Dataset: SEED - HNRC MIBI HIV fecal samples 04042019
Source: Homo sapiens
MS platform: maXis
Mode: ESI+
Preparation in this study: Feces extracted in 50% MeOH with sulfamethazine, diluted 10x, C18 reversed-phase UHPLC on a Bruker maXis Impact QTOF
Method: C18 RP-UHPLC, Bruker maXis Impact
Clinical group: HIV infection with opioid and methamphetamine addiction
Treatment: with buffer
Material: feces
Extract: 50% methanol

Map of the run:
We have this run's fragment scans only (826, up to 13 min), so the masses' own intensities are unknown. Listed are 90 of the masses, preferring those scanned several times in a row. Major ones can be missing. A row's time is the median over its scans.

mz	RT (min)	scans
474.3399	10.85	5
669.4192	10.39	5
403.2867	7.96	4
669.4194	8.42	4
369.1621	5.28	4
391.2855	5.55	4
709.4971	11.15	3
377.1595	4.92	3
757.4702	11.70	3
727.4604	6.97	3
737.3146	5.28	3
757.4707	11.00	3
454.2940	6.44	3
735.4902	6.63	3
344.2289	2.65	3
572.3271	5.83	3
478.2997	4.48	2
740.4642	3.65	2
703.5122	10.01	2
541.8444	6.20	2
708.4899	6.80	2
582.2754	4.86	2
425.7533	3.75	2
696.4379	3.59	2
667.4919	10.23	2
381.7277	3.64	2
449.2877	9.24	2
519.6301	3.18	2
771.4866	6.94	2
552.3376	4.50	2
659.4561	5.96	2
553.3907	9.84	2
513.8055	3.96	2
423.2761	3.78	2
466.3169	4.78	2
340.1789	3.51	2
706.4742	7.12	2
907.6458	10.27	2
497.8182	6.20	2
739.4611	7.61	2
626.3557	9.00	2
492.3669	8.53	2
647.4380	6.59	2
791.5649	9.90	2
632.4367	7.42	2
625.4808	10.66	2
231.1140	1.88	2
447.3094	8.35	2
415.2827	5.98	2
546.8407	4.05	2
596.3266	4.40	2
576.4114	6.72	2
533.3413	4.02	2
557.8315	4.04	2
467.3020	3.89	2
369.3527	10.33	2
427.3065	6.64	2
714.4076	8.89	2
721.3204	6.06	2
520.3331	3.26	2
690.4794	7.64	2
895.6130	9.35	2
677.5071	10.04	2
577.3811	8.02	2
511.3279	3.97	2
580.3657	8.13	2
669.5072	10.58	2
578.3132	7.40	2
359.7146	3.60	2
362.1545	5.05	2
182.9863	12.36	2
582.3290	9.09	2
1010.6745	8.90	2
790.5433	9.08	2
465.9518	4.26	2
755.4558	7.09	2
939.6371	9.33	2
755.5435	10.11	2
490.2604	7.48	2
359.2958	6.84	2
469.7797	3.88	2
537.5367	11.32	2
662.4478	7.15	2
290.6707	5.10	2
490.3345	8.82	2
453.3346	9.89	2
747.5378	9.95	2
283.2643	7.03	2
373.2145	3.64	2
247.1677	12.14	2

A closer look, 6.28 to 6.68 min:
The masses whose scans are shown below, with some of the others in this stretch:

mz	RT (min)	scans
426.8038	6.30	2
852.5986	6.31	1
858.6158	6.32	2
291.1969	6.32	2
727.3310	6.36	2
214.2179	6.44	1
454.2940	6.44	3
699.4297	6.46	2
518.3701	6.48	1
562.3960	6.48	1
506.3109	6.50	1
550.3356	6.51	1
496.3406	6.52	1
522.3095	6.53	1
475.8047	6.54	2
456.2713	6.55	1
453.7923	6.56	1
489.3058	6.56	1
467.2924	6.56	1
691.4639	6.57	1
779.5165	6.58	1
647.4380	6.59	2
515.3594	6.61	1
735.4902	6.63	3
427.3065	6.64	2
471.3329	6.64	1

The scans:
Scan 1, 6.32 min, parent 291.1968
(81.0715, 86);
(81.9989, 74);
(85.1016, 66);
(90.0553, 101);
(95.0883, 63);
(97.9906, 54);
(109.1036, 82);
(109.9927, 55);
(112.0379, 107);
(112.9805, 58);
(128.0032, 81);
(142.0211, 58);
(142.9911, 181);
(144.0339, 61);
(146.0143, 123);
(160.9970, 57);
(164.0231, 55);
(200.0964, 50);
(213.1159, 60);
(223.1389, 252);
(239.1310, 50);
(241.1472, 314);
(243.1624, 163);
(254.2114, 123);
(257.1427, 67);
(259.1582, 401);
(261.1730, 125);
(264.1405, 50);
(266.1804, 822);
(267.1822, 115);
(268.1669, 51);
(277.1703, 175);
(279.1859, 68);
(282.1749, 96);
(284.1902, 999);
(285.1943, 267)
By mass alone: 90.0553 C3H8NO2+, 85.1016 C6H13+, 81.0715 C6H9+. No formula scored well. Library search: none.

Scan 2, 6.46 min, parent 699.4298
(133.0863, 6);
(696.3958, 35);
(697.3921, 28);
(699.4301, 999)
Ion formula C35H64NaO12+; adduct and structure open. This ion alone may not settle the call.

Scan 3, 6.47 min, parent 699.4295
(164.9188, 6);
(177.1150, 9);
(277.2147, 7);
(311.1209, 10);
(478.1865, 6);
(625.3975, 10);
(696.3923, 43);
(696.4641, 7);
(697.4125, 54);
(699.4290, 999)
Ion formula C35H64NaO12+; adduct and structure open. This ion alone may not settle the call.

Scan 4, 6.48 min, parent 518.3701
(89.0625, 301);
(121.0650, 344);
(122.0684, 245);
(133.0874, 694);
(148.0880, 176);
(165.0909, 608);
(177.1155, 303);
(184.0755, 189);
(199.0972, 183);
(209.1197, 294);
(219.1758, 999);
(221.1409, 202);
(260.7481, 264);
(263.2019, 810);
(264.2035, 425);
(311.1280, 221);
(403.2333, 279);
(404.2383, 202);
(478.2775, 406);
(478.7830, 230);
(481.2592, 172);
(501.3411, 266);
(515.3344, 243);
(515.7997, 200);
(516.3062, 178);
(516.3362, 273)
Tentative composition C27H52NO8+. This scan alone may not settle the call.

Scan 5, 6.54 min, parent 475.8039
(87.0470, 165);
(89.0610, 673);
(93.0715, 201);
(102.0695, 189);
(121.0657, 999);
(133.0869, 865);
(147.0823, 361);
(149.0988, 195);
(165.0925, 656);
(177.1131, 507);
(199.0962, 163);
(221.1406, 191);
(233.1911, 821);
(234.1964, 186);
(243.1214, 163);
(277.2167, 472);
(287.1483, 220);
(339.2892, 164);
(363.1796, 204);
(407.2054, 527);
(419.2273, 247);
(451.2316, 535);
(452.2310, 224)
By mass alone: 93.0715 C7H9+, 89.0610 C4H9O2+. No formula scored well. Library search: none.

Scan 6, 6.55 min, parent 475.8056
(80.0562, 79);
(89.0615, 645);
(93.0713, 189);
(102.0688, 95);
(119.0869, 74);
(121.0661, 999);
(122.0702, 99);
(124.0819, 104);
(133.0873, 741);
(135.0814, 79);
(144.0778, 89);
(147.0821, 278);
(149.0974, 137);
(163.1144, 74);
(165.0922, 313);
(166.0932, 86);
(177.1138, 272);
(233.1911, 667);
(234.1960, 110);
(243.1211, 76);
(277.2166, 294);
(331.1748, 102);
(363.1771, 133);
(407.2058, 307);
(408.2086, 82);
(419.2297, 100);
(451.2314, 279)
By mass alone: 119.0869 C9H11+, 93.0713 C7H9+, 89.0615 C4H9O2+. No formula scored well. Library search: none.

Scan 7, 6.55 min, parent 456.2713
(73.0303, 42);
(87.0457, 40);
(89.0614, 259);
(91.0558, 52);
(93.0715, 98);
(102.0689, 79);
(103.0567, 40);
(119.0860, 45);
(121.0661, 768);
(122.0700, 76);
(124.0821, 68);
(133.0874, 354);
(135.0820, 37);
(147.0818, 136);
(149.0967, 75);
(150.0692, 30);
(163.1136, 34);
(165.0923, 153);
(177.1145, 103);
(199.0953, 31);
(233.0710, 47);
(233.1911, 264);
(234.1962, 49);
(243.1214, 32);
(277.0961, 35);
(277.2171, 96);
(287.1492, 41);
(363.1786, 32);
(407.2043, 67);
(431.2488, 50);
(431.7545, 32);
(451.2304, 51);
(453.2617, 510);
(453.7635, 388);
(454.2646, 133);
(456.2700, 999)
By mass alone: 119.0860 C9H11+, 93.0715 C7H9+, 91.0558 C7H7+, 89.0614 C4H9O2+, 87.0457 C4H7O2+. No formula scored well. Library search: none.

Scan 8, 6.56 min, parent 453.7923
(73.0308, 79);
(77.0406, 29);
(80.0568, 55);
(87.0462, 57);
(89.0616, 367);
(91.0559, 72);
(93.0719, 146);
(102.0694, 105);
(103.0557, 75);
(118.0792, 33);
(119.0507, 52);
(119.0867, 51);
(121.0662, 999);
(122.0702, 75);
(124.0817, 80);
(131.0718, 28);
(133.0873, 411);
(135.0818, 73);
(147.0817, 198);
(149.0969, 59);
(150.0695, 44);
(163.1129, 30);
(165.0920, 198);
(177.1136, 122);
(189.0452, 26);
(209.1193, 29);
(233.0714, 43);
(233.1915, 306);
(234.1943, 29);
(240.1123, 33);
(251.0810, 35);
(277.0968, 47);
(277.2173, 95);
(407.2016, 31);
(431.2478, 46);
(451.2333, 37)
By mass alone: 119.0867 C9H11+, 103.0557 C8H7+, 93.0719 C7H9+, 91.0559 C7H7+, 89.0616 C4H9O2+. No formula scored well. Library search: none.

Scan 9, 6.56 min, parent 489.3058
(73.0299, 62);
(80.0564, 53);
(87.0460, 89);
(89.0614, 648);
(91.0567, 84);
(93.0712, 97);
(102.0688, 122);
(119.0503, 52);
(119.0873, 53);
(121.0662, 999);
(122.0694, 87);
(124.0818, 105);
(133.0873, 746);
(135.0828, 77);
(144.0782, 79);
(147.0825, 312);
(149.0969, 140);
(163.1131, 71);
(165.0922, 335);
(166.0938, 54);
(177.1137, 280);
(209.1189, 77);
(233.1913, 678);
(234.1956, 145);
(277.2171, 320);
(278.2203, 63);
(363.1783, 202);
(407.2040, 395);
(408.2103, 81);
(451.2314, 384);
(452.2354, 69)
Tentative composition C25H45O9+. This spectrum alone may not be enough to confirm it.
Peaks: 73.0299 C3H5O2+; 89.0614 C4H9O2+; 93.0712 C7H9+; 119.0503 C8H7O+; 119.0873 C9H11+; 121.0662 C8H9O+; 133.0873 C6H13O3+; 147.0825 C10H11O+; 149.0969 C10H13O+; 163.1131 C11H15O+; 165.0922 C10H13O2+; 177.1137 C8H17O4+; 209.1189 C12H17O3+; 233.1913 C16H25O+; 277.2171 C18H29O2+

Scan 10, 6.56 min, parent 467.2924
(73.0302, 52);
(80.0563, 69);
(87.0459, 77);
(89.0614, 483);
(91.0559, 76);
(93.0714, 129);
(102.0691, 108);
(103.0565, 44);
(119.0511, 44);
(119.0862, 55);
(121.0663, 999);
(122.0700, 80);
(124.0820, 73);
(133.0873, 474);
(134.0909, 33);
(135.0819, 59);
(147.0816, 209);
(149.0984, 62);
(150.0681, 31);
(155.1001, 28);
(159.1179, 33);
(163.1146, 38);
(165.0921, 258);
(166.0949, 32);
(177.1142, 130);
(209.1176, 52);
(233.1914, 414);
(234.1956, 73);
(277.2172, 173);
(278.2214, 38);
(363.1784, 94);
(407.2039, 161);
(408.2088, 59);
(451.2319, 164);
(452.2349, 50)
By mass alone: 149.0984 C10H13O+, 121.0663 C8H9O+, 119.0862 C9H11+, 93.0714 C7H9+, 91.0559 C7H7+, 89.0614 C4H9O2+, 87.0459 C4H7O2+, 73.0302 C3H5O2+. No formula scored well. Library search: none.

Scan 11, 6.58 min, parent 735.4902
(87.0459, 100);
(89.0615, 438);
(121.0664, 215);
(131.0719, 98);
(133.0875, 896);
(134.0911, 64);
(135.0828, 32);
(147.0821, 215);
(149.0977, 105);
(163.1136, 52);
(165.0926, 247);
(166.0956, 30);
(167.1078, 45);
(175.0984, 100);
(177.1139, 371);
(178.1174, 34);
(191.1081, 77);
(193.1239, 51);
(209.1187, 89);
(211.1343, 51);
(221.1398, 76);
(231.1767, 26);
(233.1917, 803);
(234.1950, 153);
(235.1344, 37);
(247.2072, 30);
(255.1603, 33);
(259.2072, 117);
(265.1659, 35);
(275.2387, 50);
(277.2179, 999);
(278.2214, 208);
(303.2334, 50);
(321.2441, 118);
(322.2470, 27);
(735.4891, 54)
Tentatively CCCCCCCCc1ccc(OCCOCCOCCOCCOCCOCCOCCOCCOCCOCCOCCOCCO)cc1 or a related isomer (C38H70O13, [M+H]+).
Peaks: 87.0459 C4H7O2+; 89.0615 C4H9O2+; 121.0664 C8H9O+; 131.0719 C6H11O3+; 133.0875 C6H13O3+; 147.0821 C10H11O+; 149.0977 C10H13O+; 163.1136 C11H15O+; 165.0926 C10H13O2+; 167.1078 C10H15O2+; 175.0984 C8H15O4+; 177.1139 C8H17O4+; 191.1081 C12H15O2+; 193.1239 C12H17O2+; 209.1187 C12H17O3+; 211.1343 C12H19O3+; 221.1398 C10H21O5+; 233.1917 C16H25O+; 259.2072 C18H27O+; 275.2387 C19H31O+; 277.2179 C18H29O2+; 303.2334 C20H31O2+; 321.2441 C20H33O3+; 735.4891 C38H71O13+ precursor

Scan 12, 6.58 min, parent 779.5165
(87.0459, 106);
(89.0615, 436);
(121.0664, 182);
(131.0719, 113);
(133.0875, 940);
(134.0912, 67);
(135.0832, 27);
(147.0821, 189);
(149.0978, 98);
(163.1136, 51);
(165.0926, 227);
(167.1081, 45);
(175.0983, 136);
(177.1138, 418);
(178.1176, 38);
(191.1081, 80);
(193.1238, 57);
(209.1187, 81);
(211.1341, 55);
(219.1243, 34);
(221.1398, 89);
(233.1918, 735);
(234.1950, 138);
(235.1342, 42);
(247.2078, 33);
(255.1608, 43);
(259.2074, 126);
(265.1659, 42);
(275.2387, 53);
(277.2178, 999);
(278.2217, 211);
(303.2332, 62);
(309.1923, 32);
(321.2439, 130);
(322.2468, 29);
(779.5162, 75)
Tentative composition C40H75O14+.
Peaks: 87.0459 C4H7O2+; 89.0615 C4H9O2+; 121.0664 C8H9O+; 131.0719 C6H11O3+; 133.0875 C6H13O3+; 147.0821 C10H11O+; 149.0978 C10H13O+; 163.1136 C11H15O+; 165.0926 C10H13O2+; 167.1081 C10H15O2+; 175.0983 C8H15O4+; 177.1138 C8H17O4+; 191.1081 C12H15O2+; 193.1238 C12H17O2+; 209.1187 C12H17O3+; 211.1341 C12H19O3+; 221.1398 C10H21O5+; 233.1918 C16H25O+; 235.1342 C14H19O3+; 255.1608 C14H23O4+; 259.2074 C18H27O+; 265.1659 C12H25O6+; 275.2387 C19H31O+; 277.2178 C18H29O2+; 303.2332 C20H31O2+; 321.2439 C20H33O3+; 779.5162 C40H75O14+ precursor

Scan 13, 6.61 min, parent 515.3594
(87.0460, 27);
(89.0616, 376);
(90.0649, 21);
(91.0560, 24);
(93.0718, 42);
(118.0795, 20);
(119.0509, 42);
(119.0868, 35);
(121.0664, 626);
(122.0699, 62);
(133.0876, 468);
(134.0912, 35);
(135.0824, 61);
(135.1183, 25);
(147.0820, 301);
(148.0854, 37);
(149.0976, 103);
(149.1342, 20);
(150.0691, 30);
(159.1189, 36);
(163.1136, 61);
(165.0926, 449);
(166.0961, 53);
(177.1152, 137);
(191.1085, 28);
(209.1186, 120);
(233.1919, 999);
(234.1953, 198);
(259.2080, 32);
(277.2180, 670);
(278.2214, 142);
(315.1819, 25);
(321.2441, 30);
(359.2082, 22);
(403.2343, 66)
Tentatively CC(C)(C)CC(C)(C)c1ccc(OCCOCCOCCOCCOCCOCCOCCO)cc1 (C28H50O8, [M+H]+). Likely class: Benzene and substituted derivatives.
Peaks: 93.0718 C7H9+; 119.0509 C8H7O+; 121.0664 C8H9O+; 135.0824 C9H11O+; 147.0820 C10H11O+; 149.0976 C10H13O+; 163.1136 C11H15O+; 165.0926 C10H13O2+; 209.1186 C12H17O3+; 233.1919 C16H25O+; 277.2180 C18H29O2+; 403.2343 C20H35O8+ (C8H16 lost)
Chance of each structure for C28H50O8 [M+H]+: 65% CC(C)(C)CC(C)(C)c1ccc(OCCOCCOCCOCCOCCOCCOCCO)cc1; 3% CCCCCCCCc1ccc(OCCOCCOCCOCCOCCOCCOCCO)cc1; 32% something else

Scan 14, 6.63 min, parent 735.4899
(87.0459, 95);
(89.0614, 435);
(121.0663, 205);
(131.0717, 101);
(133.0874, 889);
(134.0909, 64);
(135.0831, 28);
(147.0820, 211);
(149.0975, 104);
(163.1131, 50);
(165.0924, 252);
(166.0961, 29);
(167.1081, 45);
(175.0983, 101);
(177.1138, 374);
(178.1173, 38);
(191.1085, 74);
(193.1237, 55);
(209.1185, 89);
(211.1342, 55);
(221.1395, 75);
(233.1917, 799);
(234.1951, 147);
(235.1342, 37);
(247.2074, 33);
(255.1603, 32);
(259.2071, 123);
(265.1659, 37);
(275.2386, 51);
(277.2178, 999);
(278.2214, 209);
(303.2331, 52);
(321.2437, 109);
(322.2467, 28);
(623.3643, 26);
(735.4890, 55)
Tentatively CCCCCCCCc1ccc(OCCOCCOCCOCCOCCOCCOCCOCCOCCOCCOCCOCCO)cc1 or a related isomer (C38H70O13, [M+H]+).
Peaks: 87.0459 C4H7O2+; 89.0614 C4H9O2+; 121.0663 C8H9O+; 131.0717 C6H11O3+; 133.0874 C6H13O3+; 147.0820 C10H11O+; 149.0975 C10H13O+; 163.1131 C11H15O+; 165.0924 C10H13O2+; 167.1081 C10H15O2+; 175.0983 C8H15O4+; 177.1138 C8H17O4+; 191.1085 C12H15O2+; 193.1237 C12H17O2+; 209.1185 C12H17O3+; 211.1342 C12H19O3+; 221.1395 C10H21O5+; 233.1917 C16H25O+; 259.2071 C18H27O+; 275.2386 C19H31O+; 277.2178 C18H29O2+; 303.2331 C20H31O2+; 321.2437 C20H33O3+; 735.4890 C38H71O13+ precursor

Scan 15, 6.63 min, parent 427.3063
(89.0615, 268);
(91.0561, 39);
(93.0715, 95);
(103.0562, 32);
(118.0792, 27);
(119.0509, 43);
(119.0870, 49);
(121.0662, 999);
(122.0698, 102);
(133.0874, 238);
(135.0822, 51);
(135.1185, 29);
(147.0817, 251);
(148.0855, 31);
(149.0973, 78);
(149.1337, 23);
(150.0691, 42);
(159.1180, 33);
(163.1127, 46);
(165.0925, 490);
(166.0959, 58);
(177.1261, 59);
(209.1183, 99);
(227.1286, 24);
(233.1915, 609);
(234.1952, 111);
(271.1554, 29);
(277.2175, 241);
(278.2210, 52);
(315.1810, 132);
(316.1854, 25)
Likely CC(C)(C)CC(C)(C)c1ccc(OCCOCCOCCOCCOCCO)cc1 (C24H42O6, [M+H]+). Likely class: Benzene and substituted derivatives.
Peaks: 93.0715 C7H9+; 119.0509 C8H7O+; 119.0870 C9H11+; 121.0662 C8H9O+; 135.0822 C9H11O+; 147.0817 C10H11O+; 149.0973 C10H13O+; 163.1127 C11H15O+; 165.0925 C10H13O2+; 209.1183 C12H17O3+; 233.1915 C16H25O+ from *CCOc1ccc(C(C)(C)CC(C)(C)C)cc1; 277.2175 C18H29O2+ from *CCOCCOc1ccc(C(C)(C)CC(C)(C)C)cc1; 315.1810 C16H27O6+ from *c1ccc(OCCOCCOCCOCCOCCO)cc1
Chance of each structure for C24H42O6 [M+H]+: 72% CC(C)(C)CC(C)(C)c1ccc(OCCOCCOCCOCCOCCO)cc1; 3% CCCCCC(C)(C)c1ccc(OCCOCCOCCOCCOCCO)cc1; 25% something else

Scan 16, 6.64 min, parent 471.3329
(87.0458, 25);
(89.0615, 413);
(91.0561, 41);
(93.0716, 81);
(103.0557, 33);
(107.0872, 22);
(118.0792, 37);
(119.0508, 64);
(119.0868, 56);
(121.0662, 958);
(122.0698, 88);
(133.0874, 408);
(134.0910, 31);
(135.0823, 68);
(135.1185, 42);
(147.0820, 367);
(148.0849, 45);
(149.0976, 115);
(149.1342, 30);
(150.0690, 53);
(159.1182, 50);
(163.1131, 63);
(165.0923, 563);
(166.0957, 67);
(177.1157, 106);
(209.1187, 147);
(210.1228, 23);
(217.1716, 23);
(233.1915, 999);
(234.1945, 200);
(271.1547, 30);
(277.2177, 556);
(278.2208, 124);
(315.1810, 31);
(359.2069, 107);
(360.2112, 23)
Tentatively CC(C)(C)CC(C)(C)c1ccc(OCCOCCOCCOCCOCCOCCO)cc1 (C26H46O7, [M+H]+). Likely class: Benzene and substituted derivatives.
Peaks: 91.0561 C7H7+; 93.0716 C7H9+; 119.0508 C8H7O+; 119.0868 C9H11+; 121.0662 C8H9O+; 135.0823 C9H11O+; 135.1185 C10H15+; 147.0820 C10H11O+; 149.0976 C10H13O+; 159.1182 C12H15+; 163.1131 C11H15O+; 165.0923 C10H13O2+; 209.1187 C12H17O3+; 233.1915 C16H25O+; 277.2177 C18H29O2+ (C8H18O5 lost); 359.2069 C18H31O7+ (C8H16 lost)
Chance of each structure for C26H46O7 [M+H]+: 64% CC(C)(C)CC(C)(C)c1ccc(OCCOCCOCCOCCOCCOCCO)cc1; 36% something else

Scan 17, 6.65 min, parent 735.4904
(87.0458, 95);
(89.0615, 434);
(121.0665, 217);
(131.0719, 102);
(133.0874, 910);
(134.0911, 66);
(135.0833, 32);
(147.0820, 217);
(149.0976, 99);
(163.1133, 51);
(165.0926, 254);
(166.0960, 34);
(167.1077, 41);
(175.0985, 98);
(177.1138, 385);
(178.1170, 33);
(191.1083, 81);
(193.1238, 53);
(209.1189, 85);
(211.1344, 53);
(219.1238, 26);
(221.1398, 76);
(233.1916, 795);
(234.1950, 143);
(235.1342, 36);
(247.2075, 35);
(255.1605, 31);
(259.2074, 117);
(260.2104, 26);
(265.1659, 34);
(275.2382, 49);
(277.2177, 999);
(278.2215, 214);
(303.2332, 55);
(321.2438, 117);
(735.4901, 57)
Tentatively CCCCCCCCc1ccc(OCCOCCOCCOCCOCCOCCOCCOCCOCCOCCOCCOCCO)cc1 or a related isomer (C38H70O13, [M+H]+).
Peaks: 87.0458 C4H7O2+; 89.0615 C4H9O2+; 121.0665 C8H9O+; 131.0719 C6H11O3+; 133.0874 C6H13O3+; 147.0820 C10H11O+; 149.0976 C10H13O+; 163.1133 C11H15O+; 165.0926 C10H13O2+; 167.1077 C10H15O2+; 175.0985 C8H15O4+; 177.1138 C8H17O4+; 191.1083 C12H15O2+; 193.1238 C12H17O2+; 209.1189 C12H17O3+; 211.1344 C12H19O3+; 221.1398 C10H21O5+; 233.1916 C16H25O+; 259.2074 C18H27O+; 275.2382 C19H31O+; 277.2177 C18H29O2+; 303.2332 C20H31O2+; 321.2438 C20H33O3+; 735.4901 C38H71O13+ precursor

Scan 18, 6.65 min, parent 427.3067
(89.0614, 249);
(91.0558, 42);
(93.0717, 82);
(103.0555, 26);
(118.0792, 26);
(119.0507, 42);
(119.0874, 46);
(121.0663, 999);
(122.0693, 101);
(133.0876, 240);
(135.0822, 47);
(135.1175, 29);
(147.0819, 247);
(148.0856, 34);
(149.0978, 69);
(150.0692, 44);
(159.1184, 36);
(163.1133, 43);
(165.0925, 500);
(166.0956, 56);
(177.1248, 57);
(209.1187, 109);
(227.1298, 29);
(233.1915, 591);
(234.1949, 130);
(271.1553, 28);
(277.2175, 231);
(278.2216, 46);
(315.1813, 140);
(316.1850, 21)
Likely CC(C)(C)CC(C)(C)c1ccc(OCCOCCOCCOCCOCCO)cc1 (C24H42O6, [M+H]+). Likely class: Benzene and substituted derivatives.
Peaks: 91.0558 C7H7+; 93.0717 C7H9+; 119.0507 C8H7O+; 119.0874 C9H11+; 121.0663 C8H9O+; 135.0822 C9H11O+; 147.0819 C10H11O+; 149.0978 C10H13O+; 163.1133 C11H15O+; 165.0925 C10H13O2+; 209.1187 C12H17O3+; 233.1915 C16H25O+ from *CCOc1ccc(C(C)(C)CC(C)(C)C)cc1; 277.2175 C18H29O2+ from *CCOCCOc1ccc(C(C)(C)CC(C)(C)C)cc1; 315.1813 C16H27O6+ from *c1ccc(OCCOCCOCCOCCOCCO)cc1
Chance of each structure for C24H42O6 [M+H]+: 72% CC(C)(C)CC(C)(C)c1ccc(OCCOCCOCCOCCOCCO)cc1; 3% CCCCCC(C)(C)c1ccc(OCCOCCOCCOCCOCCO)cc1; 25% something else

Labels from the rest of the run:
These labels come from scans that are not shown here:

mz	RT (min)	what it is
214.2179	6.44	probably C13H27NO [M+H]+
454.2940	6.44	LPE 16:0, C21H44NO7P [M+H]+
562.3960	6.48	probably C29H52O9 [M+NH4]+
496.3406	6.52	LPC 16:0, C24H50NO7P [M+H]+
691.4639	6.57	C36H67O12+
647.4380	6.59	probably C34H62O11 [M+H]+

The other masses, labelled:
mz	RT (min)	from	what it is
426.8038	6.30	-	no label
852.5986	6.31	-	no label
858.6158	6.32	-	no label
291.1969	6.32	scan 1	no label
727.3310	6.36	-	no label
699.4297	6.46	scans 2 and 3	probably C35H64NaO12+
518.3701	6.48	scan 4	tentatively C27H52NO8+
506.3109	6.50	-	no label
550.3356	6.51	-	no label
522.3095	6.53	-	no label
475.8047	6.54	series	probably a PEG-type polymer or detergent, one of a series 44.026 Da apart in neutral mass
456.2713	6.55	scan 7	no label
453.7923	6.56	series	probably a PEG-type polymer or detergent, one of a series 44.026 Da apart in neutral mass
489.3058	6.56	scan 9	tentatively C25H45O9+
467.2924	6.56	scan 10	no label
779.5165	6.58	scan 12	tentatively C40H75O14+
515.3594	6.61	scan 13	tentatively CC(C)(C)CC(C)(C)c1ccc(OCCOCCOCCOCCOCCOCCOCCO)cc1, C28H50O8 [M+H]+, usually a lab contaminant
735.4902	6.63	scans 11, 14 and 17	tentatively CCCCCCCCc1ccc(OCCOCCOCCOCCOCCOCCOCCOCCOCCOCCOCCOCCO)cc1 or an isomer, C38H70O13 [M+H]+, usually a lab contaminant
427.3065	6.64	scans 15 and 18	likely CC(C)(C)CC(C)(C)c1ccc(OCCOCCOCCOCCOCCO)cc1, C24H42O6 [M+H]+, usually a lab contaminant
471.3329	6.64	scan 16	tentatively CC(C)(C)CC(C)(C)c1ccc(OCCOCCOCCOCCOCCOCCO)cc1, C26H46O7 [M+H]+, usually a lab contaminant